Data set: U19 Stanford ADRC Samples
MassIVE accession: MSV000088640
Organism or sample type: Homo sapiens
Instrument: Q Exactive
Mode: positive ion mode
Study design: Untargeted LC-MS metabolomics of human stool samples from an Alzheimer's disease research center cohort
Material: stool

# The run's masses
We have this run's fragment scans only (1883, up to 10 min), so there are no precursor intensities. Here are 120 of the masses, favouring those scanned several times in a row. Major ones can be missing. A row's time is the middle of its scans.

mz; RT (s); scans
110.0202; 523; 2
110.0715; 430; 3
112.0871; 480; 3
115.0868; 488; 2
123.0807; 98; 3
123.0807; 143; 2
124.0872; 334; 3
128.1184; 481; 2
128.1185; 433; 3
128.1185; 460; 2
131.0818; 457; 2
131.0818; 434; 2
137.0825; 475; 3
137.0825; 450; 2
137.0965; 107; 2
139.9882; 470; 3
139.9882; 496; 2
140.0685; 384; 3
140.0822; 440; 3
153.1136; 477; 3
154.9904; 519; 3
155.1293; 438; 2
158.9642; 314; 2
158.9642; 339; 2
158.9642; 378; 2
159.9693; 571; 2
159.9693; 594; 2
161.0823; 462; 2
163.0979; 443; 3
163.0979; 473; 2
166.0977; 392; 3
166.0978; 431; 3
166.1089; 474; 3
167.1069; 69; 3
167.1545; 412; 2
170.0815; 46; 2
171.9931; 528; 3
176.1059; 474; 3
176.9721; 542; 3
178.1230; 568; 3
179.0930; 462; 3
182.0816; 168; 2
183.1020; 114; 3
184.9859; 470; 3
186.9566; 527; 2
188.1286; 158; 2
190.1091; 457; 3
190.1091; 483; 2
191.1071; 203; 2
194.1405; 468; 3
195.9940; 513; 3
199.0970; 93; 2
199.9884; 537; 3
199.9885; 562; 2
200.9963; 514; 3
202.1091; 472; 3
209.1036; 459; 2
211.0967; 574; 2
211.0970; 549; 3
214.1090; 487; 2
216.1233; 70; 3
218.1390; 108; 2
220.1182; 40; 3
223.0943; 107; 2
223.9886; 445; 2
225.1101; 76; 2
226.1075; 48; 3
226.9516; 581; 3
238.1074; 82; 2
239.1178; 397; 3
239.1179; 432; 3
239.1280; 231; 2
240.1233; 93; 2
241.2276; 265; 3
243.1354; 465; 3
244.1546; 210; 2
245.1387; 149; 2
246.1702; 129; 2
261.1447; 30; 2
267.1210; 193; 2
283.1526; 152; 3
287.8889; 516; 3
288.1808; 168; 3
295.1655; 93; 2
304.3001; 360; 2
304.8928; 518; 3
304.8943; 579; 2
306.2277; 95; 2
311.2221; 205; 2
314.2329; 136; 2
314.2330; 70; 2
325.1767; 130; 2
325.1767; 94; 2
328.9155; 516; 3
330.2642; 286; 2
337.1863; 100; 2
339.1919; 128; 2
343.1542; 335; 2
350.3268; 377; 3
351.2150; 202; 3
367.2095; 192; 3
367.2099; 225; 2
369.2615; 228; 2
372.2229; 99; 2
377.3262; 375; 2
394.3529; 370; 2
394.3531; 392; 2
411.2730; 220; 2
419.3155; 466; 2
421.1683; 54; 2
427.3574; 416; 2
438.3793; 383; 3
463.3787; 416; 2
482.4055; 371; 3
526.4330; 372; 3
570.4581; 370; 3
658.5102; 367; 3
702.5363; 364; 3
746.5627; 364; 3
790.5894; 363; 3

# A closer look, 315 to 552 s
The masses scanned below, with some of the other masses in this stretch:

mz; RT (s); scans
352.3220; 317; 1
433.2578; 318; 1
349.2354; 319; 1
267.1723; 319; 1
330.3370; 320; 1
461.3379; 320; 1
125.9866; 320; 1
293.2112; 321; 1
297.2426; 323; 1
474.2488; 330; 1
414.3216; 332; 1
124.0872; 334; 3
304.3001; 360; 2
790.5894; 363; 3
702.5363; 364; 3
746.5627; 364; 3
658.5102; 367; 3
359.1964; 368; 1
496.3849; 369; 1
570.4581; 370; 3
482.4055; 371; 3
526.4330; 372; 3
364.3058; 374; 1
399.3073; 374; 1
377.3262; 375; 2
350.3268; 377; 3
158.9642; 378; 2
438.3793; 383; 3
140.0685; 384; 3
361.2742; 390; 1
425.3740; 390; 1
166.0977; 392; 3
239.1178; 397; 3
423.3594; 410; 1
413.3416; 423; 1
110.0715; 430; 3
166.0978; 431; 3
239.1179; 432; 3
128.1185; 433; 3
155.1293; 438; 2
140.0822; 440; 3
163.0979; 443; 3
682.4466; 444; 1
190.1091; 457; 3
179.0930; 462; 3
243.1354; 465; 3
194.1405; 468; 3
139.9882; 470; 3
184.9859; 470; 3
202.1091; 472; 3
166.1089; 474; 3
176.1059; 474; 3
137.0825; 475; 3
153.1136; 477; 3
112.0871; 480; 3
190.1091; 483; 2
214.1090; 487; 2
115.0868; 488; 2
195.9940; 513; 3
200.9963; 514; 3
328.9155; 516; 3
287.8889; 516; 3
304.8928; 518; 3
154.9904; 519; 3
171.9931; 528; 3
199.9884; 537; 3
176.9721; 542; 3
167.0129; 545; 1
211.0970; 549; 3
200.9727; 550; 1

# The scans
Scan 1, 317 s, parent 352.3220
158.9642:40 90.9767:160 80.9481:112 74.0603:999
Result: Tentative composition C22H42NO2+.
Peak assignments:
74.0603 C3H8NO+

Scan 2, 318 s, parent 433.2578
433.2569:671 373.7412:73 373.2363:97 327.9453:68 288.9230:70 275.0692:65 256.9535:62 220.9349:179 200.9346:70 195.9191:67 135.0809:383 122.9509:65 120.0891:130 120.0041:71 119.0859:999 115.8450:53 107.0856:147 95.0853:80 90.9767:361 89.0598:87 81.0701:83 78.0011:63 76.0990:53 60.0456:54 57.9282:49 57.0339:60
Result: Tentative composition C23H38NaO6+. This ion alone may not settle the call.
Peak assignments:
57.0339 C3H5O+
81.0701 C6H9+
95.0853 C7H11+
107.0856 C8H11+
119.0859 C9H11+
135.0809 C9H11O+
373.2363 C21H34NaO4+
433.2569 C23H38NaO6+ precursor

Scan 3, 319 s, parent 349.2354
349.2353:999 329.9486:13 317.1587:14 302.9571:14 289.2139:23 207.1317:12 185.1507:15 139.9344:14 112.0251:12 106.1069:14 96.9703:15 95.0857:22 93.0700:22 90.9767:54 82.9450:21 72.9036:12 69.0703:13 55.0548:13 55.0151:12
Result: Tentative composition C19H34NaO4+. May be an in-source fragment.

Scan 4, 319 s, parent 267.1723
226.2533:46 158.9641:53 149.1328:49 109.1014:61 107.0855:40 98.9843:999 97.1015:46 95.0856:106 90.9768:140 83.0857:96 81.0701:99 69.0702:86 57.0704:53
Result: Tentatively Tributyl phosphate, CCCCOP(=O)(OCCCC)OCCCC (C12H27O4P, [M+H]+). Likely class: Organic phosphoric acids and derivatives.
Peak assignments:
57.0704 C4H9+
69.0702 C5H9+
81.0701 C6H9+
83.0857 C6H11+
95.0856 C7H11+
97.1015 C7H13+
98.9843 H4O4P+
107.0855 C8H11+
109.1014 C8H13+
149.1328 C11H17+
Chance of each structure for C12H27O4P [M+H]+:
Tributyl phosphate, CCCCOP(=O)(OCCCC)OCCCC 0.59
Triisobutyl phosphate, CC(C)COP(=O)(OCC(C)C)OCC(C)C 0.06
something else 0.35

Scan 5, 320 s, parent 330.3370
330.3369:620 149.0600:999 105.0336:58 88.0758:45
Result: C20H44NO2+; most likely C20H40O2 as [M+NH4]+. No structure assigned.

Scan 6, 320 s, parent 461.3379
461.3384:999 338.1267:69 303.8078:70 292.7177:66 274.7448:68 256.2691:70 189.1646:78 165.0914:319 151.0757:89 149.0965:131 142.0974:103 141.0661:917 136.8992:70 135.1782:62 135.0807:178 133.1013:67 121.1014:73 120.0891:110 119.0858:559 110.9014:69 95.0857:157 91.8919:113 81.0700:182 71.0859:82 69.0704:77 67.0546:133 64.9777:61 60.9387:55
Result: Tentative composition C27H45N2O4+.
Peak assignments:
67.0546 C5H7+
69.0704 C5H9+
71.0859 C5H11+
81.0700 C6H9+
95.0857 C7H11+
119.0858 C9H11+
121.1014 C9H13+
133.1013 C10H13+
135.0807 C9H11O+
141.0661 C6H9N2O2+
149.0965 C10H13O+
151.0757 C9H11O2+
165.0914 C10H13O2+
189.1646 C14H21+
461.3384 C27H45N2O4+ precursor
Chance of each structure for C27H44N2O4 [M+H]+:
CCC1C(O)C2C3CCC(C(C)CCc4n[nH]c(=O)o4)C3(C)CCC2C2(C)CCC(O)CC12 0.14
CCC1CC2C(CCC3(C)C2CC(O)C3C(C)CCc2noc(=O)[nH]2)C2(C)CCC(O)CC12 0.06
something else 0.80

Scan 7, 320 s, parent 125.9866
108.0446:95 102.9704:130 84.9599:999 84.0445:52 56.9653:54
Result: Likely calcium adduct ion: CaC3H4NO2+.

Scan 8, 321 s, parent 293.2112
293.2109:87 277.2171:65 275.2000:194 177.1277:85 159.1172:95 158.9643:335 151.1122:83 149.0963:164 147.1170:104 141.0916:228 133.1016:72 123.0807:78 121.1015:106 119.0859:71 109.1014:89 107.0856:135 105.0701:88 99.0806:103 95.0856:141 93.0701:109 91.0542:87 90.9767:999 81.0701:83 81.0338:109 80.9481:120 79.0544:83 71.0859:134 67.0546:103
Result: Ion formula C18H29O3+; adduct and structure open.
Peak assignments:
67.0546 C5H7+
71.0859 C5H11+
79.0544 C6H7+
81.0338 C5H5O+
81.0701 C6H9+
91.0542 C7H7+
93.0701 C7H9+
95.0856 C7H11+
99.0806 C6H11O+
105.0701 C8H9+
107.0856 C8H11+
109.1014 C8H13+
119.0859 C9H11+
121.1015 C9H13+
123.0807 C8H11O+
133.1016 C10H13+
141.0916 C8H13O2+
147.1170 C11H15+
149.0963 C10H13O+
151.1122 C10H15O+
159.1172 C12H15+
177.1277 C12H17O+
275.2000 C18H27O2+
293.2109 C18H29O3+ precursor

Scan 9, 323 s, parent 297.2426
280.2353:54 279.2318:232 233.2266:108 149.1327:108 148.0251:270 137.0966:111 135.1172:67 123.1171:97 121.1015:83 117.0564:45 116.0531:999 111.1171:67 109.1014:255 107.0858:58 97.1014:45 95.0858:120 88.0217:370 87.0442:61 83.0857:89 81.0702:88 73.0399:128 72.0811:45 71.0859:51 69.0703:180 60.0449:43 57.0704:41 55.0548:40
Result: Ion formula C18H33O3+; adduct and structure open. Much of the strong signal is not assigned to this ion.

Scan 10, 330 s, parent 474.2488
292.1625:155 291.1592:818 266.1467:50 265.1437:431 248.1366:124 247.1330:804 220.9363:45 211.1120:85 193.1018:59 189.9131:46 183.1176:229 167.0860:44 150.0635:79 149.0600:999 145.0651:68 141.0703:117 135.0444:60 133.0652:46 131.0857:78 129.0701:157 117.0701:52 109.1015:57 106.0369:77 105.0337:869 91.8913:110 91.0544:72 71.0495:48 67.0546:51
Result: C26H36NO7+; most likely C26H32O7 as [M+NH4]+. No structure assigned.
Peak assignments:
67.0546 C5H7+
71.0495 C4H7O+
91.0544 C7H7+
105.0337 C7H5O+
109.1015 C8H13+
117.0701 C9H9+
129.0701 C10H9+
131.0857 C10H11+
133.0652 C9H9O+
135.0444 C8H7O2+
141.0703 C11H9+
145.0651 C10H9O+
149.0600 C9H9O2+
167.0860 C13H11+
183.1176 C14H15+
193.1018 C15H13+
211.1120 C15H15O+
247.1330 C15H19O3+
265.1437 C15H21O4+
291.1592 C17H23O4+

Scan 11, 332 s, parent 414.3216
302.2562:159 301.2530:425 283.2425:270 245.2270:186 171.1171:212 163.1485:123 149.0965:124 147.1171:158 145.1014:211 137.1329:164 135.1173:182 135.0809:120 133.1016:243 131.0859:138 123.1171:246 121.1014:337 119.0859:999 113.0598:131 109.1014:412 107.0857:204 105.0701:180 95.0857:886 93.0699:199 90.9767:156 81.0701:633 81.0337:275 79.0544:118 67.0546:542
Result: C23H44NO5+; most likely C23H40O5 as [M+NH4]+. No structure assigned.
Peak assignments:
67.0546 C5H7+
79.0544 C6H7+
81.0337 C5H5O+
81.0701 C6H9+
93.0699 C7H9+
95.0857 C7H11+
105.0701 C8H9+
107.0857 C8H11+
109.1014 C8H13+
113.0598 C6H9O2+
119.0859 C9H11+
121.1014 C9H13+
123.1171 C9H15+
131.0859 C10H11+
133.1016 C10H13+
135.0809 C9H11O+
135.1173 C10H15+
137.1329 C10H17+
145.1014 C11H13+
147.1171 C11H15+
149.0965 C10H13O+
163.1485 C12H19+
171.1171 C13H15+
283.2425 C21H31+
301.2530 C21H33O+

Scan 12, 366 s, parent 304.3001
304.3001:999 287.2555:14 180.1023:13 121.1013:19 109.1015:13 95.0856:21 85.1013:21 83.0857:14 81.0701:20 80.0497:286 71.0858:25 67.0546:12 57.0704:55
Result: Ion formula C21H38N+; adduct and structure open. Likely class: Pyridines and derivatives.
Peak assignments:
57.0704 C4H9+
67.0546 C5H7+
71.0858 C5H11+
80.0497 C5H6N+
81.0701 C6H9+
83.0857 C6H11+
85.1013 C6H13+
95.0856 C7H11+
109.1015 C8H13+
121.1013 C9H13+
304.3001 C21H38N+ precursor

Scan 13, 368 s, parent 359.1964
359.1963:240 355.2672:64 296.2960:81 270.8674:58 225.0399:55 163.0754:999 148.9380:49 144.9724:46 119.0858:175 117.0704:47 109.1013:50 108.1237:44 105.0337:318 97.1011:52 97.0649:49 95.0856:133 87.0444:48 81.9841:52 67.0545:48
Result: Tentative composition C20H27N2O4+.
Peak assignments:
67.0545 C5H7+
87.0444 C4H7O2+
95.0856 C7H11+
97.0649 C6H9O+
97.1011 C7H13+
105.0337 C7H5O+
109.1013 C8H13+
117.0704 C9H9+
119.0858 C9H11+
163.0754 C10H11O2+
359.1963 C20H27N2O4+ precursor

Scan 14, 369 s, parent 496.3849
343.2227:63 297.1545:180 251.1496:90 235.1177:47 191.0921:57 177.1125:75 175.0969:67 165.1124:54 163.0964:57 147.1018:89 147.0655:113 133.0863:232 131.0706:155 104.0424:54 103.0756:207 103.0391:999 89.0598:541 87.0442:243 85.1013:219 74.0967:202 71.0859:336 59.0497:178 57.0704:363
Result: Ion formula C25H54NO8+; adduct and structure open. Likely class: Carboxylic acids and derivatives.
Peak assignments:
57.0704 C4H9+
59.0497 C3H7O+
71.0859 C5H11+
85.1013 C6H13+
87.0442 C4H7O2+
89.0598 C4H9O2+
103.0391 C4H7O3+
103.0756 C5H11O2+
131.0706 C6H11O3+
133.0863 C6H13O3+
147.0655 C6H11O4+
147.1018 C7H15O3+
163.0964 C7H15O4+
165.1124 C7H17O4+
175.0969 C8H15O4+
177.1125 C8H17O4+
191.0921 C8H15O5+
235.1177 C10H19O6+
251.1496 C11H23O6+
297.1545 C12H25O8+

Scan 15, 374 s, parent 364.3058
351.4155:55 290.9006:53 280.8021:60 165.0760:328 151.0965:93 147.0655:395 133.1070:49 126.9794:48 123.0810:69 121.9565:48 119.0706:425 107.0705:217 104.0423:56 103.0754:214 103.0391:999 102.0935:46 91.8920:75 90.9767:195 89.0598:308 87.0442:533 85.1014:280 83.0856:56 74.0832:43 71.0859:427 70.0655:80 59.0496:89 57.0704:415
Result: C19H42NO5+; most likely C19H38O5 as [M+NH4]+. No structure assigned.
Peak assignments:
57.0704 C4H9+
59.0496 C3H7O+
71.0859 C5H11+
83.0856 C6H11+
85.1014 C6H13+
87.0442 C4H7O2+
103.0391 C4H7O3+
103.0754 C5H11O2+
107.0705 C4H11O3+
119.0706 C5H11O3+
123.0810 C8H11O+
147.0655 C6H11O4+
151.0965 C6H15O4+
165.0760 C6H13O5+
Chance of each structure for C19H38O5 [M+NH4]+:
2-[2-(2-tridecoxyethoxy)ethoxy]acetic acid, CCCCCCCCCCCCCOCCOCCOCC(=O)O 0.36
something else 0.64

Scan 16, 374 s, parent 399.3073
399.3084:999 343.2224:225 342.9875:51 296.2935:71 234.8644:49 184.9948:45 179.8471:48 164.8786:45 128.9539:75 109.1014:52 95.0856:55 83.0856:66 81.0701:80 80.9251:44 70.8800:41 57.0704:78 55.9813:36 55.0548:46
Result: Ion formula C21H44NaO5+; adduct and structure open. This ion alone may not settle the call.

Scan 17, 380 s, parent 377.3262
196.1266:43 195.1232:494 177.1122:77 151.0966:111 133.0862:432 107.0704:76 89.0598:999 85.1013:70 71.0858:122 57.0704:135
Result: [M+H]+ of C21H44O5; a weak lead is 2-[2-[2-(2-tridecoxyethoxy)ethoxy]ethoxy]ethanol, CCCCCCCCCCCCCOCCOCCOCCOCCO or something close to it. Likely class: Organooxygen compounds.
Peak assignments:
57.0704 C4H9+
71.0858 C5H11+
85.1013 C6H13+
107.0704 C4H11O3+
151.0966 C6H15O4+
195.1232 C8H19O5+

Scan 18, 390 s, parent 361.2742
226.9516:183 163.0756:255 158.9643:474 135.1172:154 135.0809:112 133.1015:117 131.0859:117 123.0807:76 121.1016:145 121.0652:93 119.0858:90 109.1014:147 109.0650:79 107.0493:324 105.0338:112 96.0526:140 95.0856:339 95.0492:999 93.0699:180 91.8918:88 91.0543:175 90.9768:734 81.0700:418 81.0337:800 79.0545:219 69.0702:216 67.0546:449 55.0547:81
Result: Ion formula C23H37O3+; adduct and structure open.
Peak assignments:
55.0547 C4H7+
67.0546 C5H7+
69.0702 C5H9+
79.0545 C6H7+
81.0337 C5H5O+
81.0700 C6H9+
91.0543 C7H7+
93.0699 C7H9+
95.0492 C6H7O+
95.0856 C7H11+
105.0338 C7H5O+
107.0493 C7H7O+
109.0650 C7H9O+
109.1014 C8H13+
119.0858 C9H11+
121.0652 C8H9O+
121.1016 C9H13+
123.0807 C8H11O+
131.0859 C10H11+
133.1015 C10H13+
135.0809 C9H11O+
135.1172 C10H15+
163.0756 C10H11O2+

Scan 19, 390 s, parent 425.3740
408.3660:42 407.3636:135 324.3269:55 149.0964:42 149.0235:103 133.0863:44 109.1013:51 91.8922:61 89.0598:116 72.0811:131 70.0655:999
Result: C25H49N2O3+; most likely C25H48N2O3 as [M+H]+. No structure assigned. Likely class: Carboxylic acids and derivatives.
Peak assignments:
70.0655 C4H8N+
72.0811 C4H10N+
109.1013 C8H13+
149.0964 C10H13O+
324.3269 C21H42NO+
407.3636 C25H47N2O2+

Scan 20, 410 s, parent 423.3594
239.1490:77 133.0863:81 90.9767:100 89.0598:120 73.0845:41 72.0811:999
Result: Tentative composition C25H47N2O3+.
Peak assignments:
72.0811 C4H10N+

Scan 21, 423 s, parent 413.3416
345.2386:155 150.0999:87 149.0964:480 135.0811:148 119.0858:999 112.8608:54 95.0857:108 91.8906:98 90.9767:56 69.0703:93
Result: Tentative composition C28H45O2+.
Peak assignments:
69.0703 C5H9+
95.0857 C7H11+
119.0858 C9H11+
135.0811 C9H11O+
149.0964 C10H13O+

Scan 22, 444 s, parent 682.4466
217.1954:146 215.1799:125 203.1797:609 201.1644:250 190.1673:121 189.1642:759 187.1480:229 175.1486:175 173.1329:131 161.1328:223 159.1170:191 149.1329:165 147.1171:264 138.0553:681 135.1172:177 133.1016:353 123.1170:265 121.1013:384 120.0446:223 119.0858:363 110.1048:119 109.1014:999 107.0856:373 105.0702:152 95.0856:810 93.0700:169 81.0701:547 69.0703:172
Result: [M+H]+ of C44H59NO5; a weak lead is 7-Epizucchini factor A, CC1(COC(=O)c2ccccc2)CCC2(C)CCC3(C)C4=C(CCC3(C)C2C1)C1(C)CCC(OC(=O)c2ccc(N)cc2)C(C)(C)C1CC4O or something close to it.
Peak assignments:
69.0703 C5H9+
81.0701 C6H9+
93.0700 C7H9+
95.0856 C7H11+
105.0702 C8H9+
107.0856 C8H11+
109.1014 C8H13+
119.0858 C9H11+
120.0446 C7H6NO+
121.1013 C9H13+
123.1170 C9H15+
133.1016 C10H13+
135.1172 C10H15+
138.0553 C7H8NO2+
147.1171 C11H15+
149.1329 C11H17+
159.1170 C12H15+
161.1328 C12H17+
173.1329 C13H17+
175.1486 C13H19+
187.1480 C14H19+
189.1642 C14H21+
201.1644 C15H21+
203.1797 C15H23+
215.1799 C16H23+
217.1954 C16H25+
Chance of each structure for C44H59NO5 [M+H]+:
7-Epizucchini factor A, CC1(COC(=O)c2ccccc2)CCC2(C)CCC3(C)C4=C(CCC3(C)C2C1)C1(C)CCC(OC(=O)c2ccc(N)cc2)C(C)(C)C1CC4O 0.40
something else 0.60

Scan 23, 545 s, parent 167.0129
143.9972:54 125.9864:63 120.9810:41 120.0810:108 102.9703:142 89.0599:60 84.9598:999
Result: Reads as inorganic or metal-containing ion.

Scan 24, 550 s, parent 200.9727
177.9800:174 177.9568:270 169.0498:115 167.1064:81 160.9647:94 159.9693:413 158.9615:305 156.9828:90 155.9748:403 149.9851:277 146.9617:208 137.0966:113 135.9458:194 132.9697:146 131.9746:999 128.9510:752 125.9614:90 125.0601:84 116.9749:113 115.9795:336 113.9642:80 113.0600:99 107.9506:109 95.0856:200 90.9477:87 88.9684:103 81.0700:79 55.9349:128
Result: Likely iron adduct ion: FeC5H7NO4+.

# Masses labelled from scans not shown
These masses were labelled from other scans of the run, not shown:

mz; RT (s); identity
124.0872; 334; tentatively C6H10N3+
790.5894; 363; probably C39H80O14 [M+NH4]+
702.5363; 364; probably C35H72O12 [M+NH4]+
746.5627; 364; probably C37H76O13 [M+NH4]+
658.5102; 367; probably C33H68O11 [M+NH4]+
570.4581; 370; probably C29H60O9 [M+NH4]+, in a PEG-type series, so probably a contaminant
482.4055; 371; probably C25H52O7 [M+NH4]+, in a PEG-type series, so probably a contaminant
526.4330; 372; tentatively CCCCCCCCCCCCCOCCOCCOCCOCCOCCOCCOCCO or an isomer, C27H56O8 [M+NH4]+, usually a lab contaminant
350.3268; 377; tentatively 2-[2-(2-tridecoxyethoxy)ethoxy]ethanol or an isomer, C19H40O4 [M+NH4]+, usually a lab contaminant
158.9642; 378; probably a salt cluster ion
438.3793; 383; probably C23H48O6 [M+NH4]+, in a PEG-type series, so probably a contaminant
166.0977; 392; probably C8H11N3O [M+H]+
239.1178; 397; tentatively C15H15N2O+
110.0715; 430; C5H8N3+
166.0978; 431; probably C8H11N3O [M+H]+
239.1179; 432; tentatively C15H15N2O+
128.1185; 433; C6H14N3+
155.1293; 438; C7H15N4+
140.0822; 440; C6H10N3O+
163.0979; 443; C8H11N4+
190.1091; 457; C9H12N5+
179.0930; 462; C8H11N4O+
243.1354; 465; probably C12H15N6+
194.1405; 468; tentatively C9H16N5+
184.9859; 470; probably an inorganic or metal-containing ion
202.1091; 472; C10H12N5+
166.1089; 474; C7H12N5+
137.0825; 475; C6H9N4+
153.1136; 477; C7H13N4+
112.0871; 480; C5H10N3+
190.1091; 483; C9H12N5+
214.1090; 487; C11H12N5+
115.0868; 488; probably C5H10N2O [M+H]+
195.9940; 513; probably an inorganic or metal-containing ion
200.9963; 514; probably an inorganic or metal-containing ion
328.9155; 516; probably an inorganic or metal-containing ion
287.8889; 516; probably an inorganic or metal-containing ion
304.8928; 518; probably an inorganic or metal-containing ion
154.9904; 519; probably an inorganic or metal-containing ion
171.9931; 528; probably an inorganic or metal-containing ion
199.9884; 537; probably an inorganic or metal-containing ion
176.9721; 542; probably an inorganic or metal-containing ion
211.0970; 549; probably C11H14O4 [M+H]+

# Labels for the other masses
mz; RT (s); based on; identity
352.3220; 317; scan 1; tentatively C22H42NO2+
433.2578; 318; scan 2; tentatively C23H38NaO6+
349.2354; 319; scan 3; tentatively C19H34NaO4+
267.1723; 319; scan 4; tentatively Tributyl phosphate, C12H27O4P [M+H]+, usually a lab contaminant
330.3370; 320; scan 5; probably C20H40O2 [M+NH4]+
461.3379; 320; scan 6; tentatively C27H45N2O4+
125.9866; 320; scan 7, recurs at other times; probably a calcium adduct ion (perhaps background, or a peak's tail)
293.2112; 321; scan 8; C18H29O3+
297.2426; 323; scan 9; probably C18H33O3+ (the spectrum may be mixed)
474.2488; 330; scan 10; probably C26H32O7 [M+NH4]+
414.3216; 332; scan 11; probably C23H40O5 [M+NH4]+
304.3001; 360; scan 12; C21H38N+
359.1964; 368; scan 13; tentatively C20H27N2O4+
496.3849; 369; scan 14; C25H54NO8+, in a PEG-type series, so probably a contaminant
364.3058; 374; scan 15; probably C19H38O5 [M+NH4]+, in a PEG-type series, so probably a contaminant
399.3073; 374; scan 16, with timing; probably [M+Na]+ of the molecule that gives 377.3262 (C21H44O5), usually a lab contaminant
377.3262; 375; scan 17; tentatively 2-[2-[2-(2-tridecoxyethoxy)ethoxy]ethoxy]ethanol or an isomer, C21H44O5 [M+H]+, usually a lab contaminant
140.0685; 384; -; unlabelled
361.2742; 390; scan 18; C23H37O3+
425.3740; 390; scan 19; probably C25H48N2O3 [M+H]+
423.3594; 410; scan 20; tentatively C25H47N2O3+
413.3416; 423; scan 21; tentatively C28H45O2+
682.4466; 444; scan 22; tentatively 7-Epizucchini factor A or an isomer, C44H59NO5 [M+H]+
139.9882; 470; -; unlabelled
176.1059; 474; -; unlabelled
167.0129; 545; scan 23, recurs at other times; probably an inorganic or metal-containing ion (perhaps background, or a peak's tail)
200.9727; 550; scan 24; probably an iron adduct ion

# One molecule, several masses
- At 375 s, 2 masses probably come from one molecule, tentatively 2-[2-[2-(2-tridecoxyethoxy)ethoxy]ethoxy]ethanol or an isomer (C21H44O5), usually a lab contaminant: 377.3262 [M+H]+ and 399.3073 [M+Na]+.